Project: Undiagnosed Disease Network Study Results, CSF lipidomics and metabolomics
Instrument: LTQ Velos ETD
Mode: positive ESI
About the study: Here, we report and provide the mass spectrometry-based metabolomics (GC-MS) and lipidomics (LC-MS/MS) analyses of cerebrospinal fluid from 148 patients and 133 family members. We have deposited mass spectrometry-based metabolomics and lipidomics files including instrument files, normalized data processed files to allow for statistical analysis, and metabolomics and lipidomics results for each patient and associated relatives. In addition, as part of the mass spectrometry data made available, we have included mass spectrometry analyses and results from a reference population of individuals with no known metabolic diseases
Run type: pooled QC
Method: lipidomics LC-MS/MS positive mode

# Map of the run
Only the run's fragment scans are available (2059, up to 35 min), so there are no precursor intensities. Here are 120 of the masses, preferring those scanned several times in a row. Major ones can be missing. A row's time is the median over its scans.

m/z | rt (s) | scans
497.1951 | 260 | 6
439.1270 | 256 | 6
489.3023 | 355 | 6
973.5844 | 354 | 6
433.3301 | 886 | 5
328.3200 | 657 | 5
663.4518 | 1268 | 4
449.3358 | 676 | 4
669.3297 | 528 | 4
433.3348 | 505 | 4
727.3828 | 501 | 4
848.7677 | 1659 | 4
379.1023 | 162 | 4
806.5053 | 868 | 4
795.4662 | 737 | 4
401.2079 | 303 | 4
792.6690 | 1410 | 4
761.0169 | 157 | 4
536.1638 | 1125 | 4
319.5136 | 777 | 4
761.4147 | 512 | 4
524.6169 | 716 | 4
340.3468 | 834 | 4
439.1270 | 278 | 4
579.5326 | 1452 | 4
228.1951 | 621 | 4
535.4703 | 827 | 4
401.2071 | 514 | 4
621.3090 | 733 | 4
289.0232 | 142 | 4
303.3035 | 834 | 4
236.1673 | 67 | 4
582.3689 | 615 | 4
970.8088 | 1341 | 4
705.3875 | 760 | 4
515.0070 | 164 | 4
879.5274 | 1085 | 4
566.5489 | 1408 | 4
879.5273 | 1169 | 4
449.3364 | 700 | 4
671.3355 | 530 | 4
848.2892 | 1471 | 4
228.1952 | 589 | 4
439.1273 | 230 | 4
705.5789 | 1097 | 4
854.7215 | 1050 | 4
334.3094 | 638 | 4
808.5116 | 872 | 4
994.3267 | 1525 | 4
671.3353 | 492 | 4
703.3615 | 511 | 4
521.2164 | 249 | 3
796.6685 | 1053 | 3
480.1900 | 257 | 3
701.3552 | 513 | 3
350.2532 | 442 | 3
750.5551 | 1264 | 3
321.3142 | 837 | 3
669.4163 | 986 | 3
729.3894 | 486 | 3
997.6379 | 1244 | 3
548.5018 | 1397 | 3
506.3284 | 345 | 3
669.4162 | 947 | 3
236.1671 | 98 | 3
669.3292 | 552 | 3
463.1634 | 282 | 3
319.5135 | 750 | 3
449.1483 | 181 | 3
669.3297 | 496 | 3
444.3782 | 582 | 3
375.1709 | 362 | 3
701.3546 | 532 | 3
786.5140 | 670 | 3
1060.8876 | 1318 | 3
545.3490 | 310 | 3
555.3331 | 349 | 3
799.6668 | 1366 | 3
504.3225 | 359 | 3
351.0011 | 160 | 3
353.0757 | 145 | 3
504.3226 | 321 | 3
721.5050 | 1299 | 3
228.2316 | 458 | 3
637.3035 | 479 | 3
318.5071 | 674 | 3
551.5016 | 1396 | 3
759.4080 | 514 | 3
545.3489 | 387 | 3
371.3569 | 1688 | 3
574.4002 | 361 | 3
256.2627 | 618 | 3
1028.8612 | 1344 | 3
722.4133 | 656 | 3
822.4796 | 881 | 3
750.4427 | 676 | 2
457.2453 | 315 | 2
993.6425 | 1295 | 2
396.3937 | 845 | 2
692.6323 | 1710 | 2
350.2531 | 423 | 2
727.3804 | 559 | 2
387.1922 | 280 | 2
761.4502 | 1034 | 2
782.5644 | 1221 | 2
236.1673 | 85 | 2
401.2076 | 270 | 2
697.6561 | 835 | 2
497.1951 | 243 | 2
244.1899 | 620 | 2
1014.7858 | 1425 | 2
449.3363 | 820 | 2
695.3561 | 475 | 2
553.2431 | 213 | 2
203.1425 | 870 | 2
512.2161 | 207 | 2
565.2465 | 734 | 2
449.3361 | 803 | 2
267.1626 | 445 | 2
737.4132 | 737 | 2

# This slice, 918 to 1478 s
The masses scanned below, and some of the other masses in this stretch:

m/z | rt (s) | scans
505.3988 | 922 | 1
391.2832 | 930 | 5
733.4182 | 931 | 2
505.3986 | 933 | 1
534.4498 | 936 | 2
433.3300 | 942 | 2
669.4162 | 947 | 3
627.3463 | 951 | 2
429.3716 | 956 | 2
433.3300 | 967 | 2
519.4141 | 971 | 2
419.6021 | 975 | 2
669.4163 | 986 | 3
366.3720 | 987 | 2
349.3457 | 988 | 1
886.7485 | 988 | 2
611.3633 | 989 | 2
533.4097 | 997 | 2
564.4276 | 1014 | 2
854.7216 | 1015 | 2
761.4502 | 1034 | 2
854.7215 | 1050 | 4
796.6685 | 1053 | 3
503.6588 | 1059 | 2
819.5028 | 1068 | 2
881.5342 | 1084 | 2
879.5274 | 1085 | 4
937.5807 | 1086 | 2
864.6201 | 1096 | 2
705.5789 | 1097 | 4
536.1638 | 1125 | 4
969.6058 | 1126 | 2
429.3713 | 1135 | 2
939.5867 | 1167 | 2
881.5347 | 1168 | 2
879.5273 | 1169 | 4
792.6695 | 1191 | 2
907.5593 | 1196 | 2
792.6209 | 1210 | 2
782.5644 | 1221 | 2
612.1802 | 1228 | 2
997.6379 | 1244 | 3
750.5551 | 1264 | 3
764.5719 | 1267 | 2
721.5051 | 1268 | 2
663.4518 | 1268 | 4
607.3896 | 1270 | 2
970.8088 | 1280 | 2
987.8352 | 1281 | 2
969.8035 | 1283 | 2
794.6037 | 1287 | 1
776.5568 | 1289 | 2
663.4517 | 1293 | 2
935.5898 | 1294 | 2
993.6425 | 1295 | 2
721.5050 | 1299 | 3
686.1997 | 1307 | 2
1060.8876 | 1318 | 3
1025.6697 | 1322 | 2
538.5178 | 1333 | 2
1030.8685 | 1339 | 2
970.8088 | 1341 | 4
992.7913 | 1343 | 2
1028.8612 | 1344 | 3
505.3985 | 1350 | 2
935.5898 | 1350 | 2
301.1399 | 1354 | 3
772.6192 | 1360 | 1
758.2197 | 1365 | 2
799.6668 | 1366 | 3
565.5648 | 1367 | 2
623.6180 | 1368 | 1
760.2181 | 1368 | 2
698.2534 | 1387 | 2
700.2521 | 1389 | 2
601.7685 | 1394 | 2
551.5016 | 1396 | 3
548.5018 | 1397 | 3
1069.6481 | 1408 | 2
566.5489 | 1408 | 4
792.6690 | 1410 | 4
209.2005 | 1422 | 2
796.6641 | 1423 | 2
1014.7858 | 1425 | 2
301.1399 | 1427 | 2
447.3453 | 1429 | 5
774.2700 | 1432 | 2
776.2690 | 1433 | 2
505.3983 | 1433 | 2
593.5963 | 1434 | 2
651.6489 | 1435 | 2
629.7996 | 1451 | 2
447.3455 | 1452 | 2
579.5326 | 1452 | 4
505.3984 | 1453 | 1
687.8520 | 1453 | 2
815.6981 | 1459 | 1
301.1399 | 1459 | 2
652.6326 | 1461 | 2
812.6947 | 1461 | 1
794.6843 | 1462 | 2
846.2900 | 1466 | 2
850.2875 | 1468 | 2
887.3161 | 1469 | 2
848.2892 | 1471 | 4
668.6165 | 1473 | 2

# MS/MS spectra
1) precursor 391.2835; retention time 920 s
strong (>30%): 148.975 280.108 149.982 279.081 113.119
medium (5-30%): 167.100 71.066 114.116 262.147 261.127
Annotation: Best ion formula, uncertain: C24H39O4+. This scan alone may not settle the call. Much of the strong signal is not assigned to this ion.

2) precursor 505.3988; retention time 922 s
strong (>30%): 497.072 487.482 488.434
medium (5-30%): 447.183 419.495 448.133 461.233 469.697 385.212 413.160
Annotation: Best ion formula, uncertain: C30H53N2O4+. This scan alone may not settle the call. Much of the strong signal is not assigned to this ion.

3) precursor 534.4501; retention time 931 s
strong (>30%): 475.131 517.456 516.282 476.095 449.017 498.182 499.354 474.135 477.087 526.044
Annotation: Best ion formula, uncertain: C33H60NO4+. This scan alone may not settle the call. Much of the strong signal is not assigned to this ion.

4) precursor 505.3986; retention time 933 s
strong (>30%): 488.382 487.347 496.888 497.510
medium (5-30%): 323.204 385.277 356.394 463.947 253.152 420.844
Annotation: Best ion formula, uncertain: C30H53N2O4+. This scan alone may not settle the call. Much of the strong signal is not assigned to this ion.

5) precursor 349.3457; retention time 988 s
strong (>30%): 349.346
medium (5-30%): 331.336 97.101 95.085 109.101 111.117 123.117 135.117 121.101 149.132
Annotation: Ion formula C24H45O+; adduct and structure open.
Assigned peaks: m/z 95.085 C7H11+; m/z 97.101 C7H13+; m/z 109.101 C8H13+; m/z 111.117 C8H15+; m/z 121.101 C9H13+; m/z 123.117 C9H15+; m/z 135.117 C10H15+; m/z 149.132 C11H17+; m/z 331.336 C24H43+ (H2O lost); m/z 349.346 precursor

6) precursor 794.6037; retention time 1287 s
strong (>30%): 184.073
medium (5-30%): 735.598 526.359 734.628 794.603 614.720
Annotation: Level 3: PC O-38:5 | C46H84NO7P | [M+H]+. Sum composition; the individual chains are not resolved.
Assigned peaks: m/z 184.073 C5H15NO4P+; m/z 794.603 precursor

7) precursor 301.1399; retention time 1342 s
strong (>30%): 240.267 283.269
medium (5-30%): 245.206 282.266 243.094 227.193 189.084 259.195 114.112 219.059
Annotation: Ion formula C16H22NaO4+; adduct and structure open. This ion alone may not settle the call.

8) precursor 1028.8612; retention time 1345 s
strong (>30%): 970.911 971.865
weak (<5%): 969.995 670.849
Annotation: Best ion formula, uncertain: C67H114NO6+. Much of the strong signal is not assigned to this ion.

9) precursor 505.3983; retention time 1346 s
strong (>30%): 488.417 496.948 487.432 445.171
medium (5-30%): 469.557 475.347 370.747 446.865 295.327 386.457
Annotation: Best ion formula, uncertain: C30H53N2O4+. This scan alone may not settle the call. Much of the strong signal is not assigned to this ion.

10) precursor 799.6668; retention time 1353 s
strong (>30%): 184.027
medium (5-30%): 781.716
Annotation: Best ion formula, uncertain: C46H92N2O6P+. This scan alone may not settle the call.

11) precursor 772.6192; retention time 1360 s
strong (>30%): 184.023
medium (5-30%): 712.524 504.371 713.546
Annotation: Best ion formula, uncertain: C44H87NO7P+. This scan alone may not settle the call.

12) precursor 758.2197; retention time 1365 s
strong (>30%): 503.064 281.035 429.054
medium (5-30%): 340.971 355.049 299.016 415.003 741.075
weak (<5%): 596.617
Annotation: Likely siloxane background ion. This scan alone may not settle the call.

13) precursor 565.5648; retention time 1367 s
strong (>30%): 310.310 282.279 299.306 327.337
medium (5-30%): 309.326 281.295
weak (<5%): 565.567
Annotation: [M+H]+ of C36H72N2O2; probably N-[2-(hexadecanoylamino)ethyl]octadecanamide, CCCCCCCCCCCCCCCCCC(=O)NCCNC(=O)CCCCCCCCCCCCCCC or a near isomer. Class: Fatty Acyls.
Assigned peaks: m/z 281.295 C18H37N2+; m/z 282.279 C18H36NO+; m/z 299.306 C18H39N2O+; m/z 309.326 C20H41N2+; m/z 310.310 C20H40NO+; m/z 327.337 C20H43N2O+; m/z 565.567 precursor

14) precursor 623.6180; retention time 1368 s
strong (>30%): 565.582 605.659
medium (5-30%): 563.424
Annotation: Likely inorganic or metal-containing ion.

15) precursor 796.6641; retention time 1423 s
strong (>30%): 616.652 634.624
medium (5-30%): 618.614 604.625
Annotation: Ion formula C47H90NO8+; adduct and structure open. Class: Sphingolipids. This scan alone may not settle the call.

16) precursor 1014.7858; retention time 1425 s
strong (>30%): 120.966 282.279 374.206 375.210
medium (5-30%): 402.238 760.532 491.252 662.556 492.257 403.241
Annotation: No confident formula. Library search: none.

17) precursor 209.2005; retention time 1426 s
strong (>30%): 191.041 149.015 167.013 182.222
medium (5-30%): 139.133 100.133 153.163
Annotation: Ion formula C13H25N2+; adduct and structure open. This scan alone may not settle the call. Much of the strong signal is not assigned to this ion.

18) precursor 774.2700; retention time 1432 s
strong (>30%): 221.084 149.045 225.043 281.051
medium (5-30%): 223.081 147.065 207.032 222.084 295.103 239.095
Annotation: Fragments with one fitting formula: 149.045 C5H9O5+, 147.065 C6H11O4+. No confident formula. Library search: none.

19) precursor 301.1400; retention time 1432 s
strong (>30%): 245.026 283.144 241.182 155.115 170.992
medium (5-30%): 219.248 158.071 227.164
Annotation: Best ion formula, uncertain: C16H22NaO4+. This scan alone may not settle the call.

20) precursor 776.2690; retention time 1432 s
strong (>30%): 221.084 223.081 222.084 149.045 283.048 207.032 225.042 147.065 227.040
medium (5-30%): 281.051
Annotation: Fragments with one fitting formula: 149.045 C5H9O5+, 147.065 C6H11O4+. No confident formula. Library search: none.

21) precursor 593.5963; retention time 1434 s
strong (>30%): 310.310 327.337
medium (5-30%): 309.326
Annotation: [M+H]+ of C38H76N2O2; probably CCCCCCCCCCCCCCCCCC(=O)NCCNC(=O)CCCCCCCCCCCCCCCCC or a near isomer. Class: Fatty Acyls.
Assigned peaks: m/z 309.326 C20H41N2+; m/z 310.310 C20H40NO+; m/z 327.337 C20H43N2O+

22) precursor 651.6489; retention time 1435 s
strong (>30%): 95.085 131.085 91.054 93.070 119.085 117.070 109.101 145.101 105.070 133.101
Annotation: Fragments with one fitting formula: 145.101 C11H13+, 133.101 C10H13+, 131.085 C10H11+, 119.085 C9H11+, 117.070 C9H9+, 109.101 C8H13+, 105.070 C8H9+, 95.085 C7H11+, 93.070 C7H9+, 91.054 C7H7+. Possible markers: 91.054 (benzyl or tropylium). Formula candidates: C40H83N4O2+ 0.44. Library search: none.

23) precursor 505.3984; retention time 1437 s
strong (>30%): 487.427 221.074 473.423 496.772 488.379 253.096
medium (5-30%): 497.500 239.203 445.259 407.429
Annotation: Best ion formula, uncertain: C30H53N2O4+. This scan alone may not settle the call. Much of the strong signal is not assigned to this ion.

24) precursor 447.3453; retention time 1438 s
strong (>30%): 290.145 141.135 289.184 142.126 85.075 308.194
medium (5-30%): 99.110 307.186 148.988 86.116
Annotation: Best ion formula, uncertain: C28H47O4+. Much of the strong signal is not assigned to this ion.

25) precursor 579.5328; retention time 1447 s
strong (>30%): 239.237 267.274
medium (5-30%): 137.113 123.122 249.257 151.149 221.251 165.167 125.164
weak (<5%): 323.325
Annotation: Best ion formula, uncertain: C37H71O4+.

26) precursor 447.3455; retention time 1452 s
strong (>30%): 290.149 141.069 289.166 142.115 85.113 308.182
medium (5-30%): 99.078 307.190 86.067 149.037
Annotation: Best ion formula, uncertain: C28H47O4+. Much of the strong signal is not assigned to this ion.

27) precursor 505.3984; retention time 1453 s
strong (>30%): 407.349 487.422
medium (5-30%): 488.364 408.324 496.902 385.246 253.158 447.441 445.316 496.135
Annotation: Best ion formula, uncertain: C30H53N2O4+. This scan alone may not settle the call.

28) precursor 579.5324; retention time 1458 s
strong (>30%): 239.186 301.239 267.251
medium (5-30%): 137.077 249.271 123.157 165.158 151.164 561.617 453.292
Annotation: Ion formula C37H71O4+; adduct and structure open. This scan alone may not settle the call.

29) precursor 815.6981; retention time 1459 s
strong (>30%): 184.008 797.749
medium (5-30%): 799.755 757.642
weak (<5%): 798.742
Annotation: Ion formula C47H96N2O6P+; adduct and structure open. This scan alone may not settle the call.

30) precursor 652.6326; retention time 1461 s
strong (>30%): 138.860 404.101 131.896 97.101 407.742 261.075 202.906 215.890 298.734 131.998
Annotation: Likely inorganic or metal-containing ion.

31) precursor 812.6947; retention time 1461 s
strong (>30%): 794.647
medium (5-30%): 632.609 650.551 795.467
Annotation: Best ion formula, uncertain: C48H94NO8+. Much of the strong signal is not assigned to this ion.

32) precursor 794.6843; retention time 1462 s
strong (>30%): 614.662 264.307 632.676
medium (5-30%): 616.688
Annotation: Best ion formula, uncertain: C48H92NO7+.

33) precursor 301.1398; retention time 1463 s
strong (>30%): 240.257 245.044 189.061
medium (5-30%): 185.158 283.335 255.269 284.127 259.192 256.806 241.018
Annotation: Ion formula C16H22NaO4+; adduct and structure open. This ion alone may not settle the call.

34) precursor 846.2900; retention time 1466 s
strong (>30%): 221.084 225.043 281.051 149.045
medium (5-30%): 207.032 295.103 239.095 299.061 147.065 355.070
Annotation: Fragments with one fitting formula: 149.045 C5H9O5+, 147.065 C6H11O4+. No confident formula. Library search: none.

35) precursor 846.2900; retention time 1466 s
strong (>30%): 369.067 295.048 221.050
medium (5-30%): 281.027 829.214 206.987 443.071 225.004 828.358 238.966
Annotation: Likely siloxane background ion. This scan alone may not settle the call.

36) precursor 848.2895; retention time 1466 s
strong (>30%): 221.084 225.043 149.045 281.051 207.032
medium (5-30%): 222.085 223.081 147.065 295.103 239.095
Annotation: Fragments with one fitting formula: 149.045 C5H9O5+, 147.065 C6H11O4+. No confident formula. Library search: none.

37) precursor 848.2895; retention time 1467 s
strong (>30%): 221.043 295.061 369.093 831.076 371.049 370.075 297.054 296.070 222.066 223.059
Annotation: Likely siloxane background ion. This scan alone may not settle the call.

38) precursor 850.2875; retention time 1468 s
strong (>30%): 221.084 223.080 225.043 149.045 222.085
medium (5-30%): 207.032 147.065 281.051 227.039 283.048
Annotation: Fragments with one fitting formula: 149.045 C5H9O5+, 147.065 C6H11O4+. No confident formula. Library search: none.

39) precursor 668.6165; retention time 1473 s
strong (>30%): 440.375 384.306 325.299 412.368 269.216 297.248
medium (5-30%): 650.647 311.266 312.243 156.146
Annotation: Best ion formula, uncertain: C41H82NO5+.

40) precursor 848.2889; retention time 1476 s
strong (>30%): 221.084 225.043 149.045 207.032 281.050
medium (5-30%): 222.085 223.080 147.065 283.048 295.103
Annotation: Fragments with one fitting formula: 149.045 C5H9O5+, 147.065 C6H11O4+. No confident formula. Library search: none.

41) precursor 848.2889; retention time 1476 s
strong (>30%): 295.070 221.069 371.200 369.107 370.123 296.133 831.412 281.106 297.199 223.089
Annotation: Likely siloxane background ion. This scan alone may not settle the call.

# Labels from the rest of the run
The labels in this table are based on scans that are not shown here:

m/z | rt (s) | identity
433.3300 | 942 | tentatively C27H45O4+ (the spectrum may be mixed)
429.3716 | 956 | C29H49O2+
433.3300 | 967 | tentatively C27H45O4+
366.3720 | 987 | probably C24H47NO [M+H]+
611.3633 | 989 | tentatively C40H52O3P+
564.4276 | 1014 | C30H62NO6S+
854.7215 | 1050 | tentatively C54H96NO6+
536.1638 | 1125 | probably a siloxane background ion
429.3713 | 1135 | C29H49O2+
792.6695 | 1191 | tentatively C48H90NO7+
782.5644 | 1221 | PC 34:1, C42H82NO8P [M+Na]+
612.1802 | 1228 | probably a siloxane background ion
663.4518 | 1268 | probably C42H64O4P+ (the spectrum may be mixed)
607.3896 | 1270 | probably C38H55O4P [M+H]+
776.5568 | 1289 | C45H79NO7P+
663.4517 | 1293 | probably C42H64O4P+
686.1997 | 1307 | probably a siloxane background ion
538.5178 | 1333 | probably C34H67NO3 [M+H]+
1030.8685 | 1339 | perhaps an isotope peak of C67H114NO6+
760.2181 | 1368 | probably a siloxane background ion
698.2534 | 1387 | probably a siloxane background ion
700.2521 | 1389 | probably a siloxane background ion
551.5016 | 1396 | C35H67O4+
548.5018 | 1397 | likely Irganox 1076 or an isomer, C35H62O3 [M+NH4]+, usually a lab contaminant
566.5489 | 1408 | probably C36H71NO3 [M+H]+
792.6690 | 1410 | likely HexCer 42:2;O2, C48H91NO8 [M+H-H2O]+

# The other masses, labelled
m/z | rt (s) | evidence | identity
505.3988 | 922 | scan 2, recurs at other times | tentatively C30H53N2O4+ (the spectrum may be mixed) (perhaps background, or a peak's tail)
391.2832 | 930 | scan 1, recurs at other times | tentatively C24H39O4+ (the spectrum may be mixed) (perhaps background, or a peak's tail)
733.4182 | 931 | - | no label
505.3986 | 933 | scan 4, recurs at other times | tentatively C30H53N2O4+ (the spectrum may be mixed) (perhaps background, or a peak's tail)
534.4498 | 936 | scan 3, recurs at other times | tentatively C33H60NO4+ (the spectrum may be mixed) (perhaps background, or a peak's tail)
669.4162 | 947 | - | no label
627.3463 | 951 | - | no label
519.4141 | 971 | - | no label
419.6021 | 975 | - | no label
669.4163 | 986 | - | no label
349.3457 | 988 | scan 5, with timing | probably [M+H-NH3]+ of the molecule that gives 366.3720 (C24H47NO)
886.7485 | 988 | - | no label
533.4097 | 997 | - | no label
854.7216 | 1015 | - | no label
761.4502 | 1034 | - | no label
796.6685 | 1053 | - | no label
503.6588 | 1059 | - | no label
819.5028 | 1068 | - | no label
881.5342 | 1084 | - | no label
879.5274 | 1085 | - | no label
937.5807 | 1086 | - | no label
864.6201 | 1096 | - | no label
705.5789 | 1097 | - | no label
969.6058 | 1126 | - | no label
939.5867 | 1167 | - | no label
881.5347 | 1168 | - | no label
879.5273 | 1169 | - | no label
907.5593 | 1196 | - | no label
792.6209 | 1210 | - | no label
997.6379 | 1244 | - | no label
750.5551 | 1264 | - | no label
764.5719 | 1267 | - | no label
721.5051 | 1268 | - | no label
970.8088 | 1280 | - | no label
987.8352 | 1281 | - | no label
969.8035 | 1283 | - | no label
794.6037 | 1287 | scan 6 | PC O-38:5, C46H84NO7P [M+H]+
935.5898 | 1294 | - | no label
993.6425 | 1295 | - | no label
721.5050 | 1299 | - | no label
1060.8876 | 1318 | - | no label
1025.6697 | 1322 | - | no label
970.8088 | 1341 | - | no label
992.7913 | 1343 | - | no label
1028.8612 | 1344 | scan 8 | tentatively C67H114NO6+ (the spectrum may be mixed)
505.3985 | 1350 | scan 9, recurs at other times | tentatively C30H53N2O4+ (the spectrum may be mixed) (perhaps background, or a peak's tail)
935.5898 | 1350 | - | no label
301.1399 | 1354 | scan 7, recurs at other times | probably C16H22NaO4+ (perhaps background, or a peak's tail)
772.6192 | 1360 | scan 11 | tentatively C44H87NO7P+
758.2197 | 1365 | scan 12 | probably a siloxane background ion
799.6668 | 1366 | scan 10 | tentatively C46H92N2O6P+
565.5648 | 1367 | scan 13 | likely N-[2-(hexadecanoylamino)ethyl]octadecanamide or an isomer, C36H72N2O2 [M+H]+, usually a lab contaminant
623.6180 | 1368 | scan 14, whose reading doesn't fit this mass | no label
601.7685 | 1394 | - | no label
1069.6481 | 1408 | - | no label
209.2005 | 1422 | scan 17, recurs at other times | probably C13H25N2+ (the spectrum may be mixed) (perhaps background, or a peak's tail)
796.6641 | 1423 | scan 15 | probably C47H90NO8+
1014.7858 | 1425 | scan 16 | no label
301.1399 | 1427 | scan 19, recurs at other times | tentatively C16H22NaO4+ (perhaps background, or a peak's tail)
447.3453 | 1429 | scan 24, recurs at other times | tentatively C28H47O4+ (the spectrum may be mixed) (perhaps background, or a peak's tail)
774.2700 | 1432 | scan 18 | no label
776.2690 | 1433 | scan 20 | no label
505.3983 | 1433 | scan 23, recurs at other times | tentatively C30H53N2O4+ (the spectrum may be mixed) (perhaps background, or a peak's tail)
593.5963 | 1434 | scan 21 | likely CCCCCCCCCCCCCCCCCC(=O)NCCNC(=O)CCCCCCCCCCCCCCCCC or an isomer, C38H76N2O2 [M+H]+, usually a lab contaminant
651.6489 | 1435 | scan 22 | no label
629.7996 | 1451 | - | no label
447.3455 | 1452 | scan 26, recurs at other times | tentatively C28H47O4+ (the spectrum may be mixed) (perhaps background, or a peak's tail)
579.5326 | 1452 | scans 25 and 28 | tentatively C37H71O4+
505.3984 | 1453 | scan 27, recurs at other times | tentatively C30H53N2O4+ (perhaps background, or a peak's tail)
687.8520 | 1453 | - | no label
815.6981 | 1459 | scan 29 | probably C47H96N2O6P+
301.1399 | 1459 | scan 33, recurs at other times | probably C16H22NaO4+ (perhaps background, or a peak's tail)
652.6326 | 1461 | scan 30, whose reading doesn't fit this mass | no label
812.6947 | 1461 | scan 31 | tentatively C48H94NO8+ (the spectrum may be mixed)
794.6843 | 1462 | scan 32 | tentatively C48H92NO7+
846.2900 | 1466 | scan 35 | probably a siloxane background ion
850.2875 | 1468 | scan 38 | no label
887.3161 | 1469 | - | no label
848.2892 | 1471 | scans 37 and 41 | probably a siloxane background ion
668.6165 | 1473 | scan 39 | tentatively C41H82NO5+

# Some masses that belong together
- At 987 s, 2 masses probably come from one molecule, C24H47NO: 366.3720 [M+H]+ and 349.3457 [M+H-NH3]+.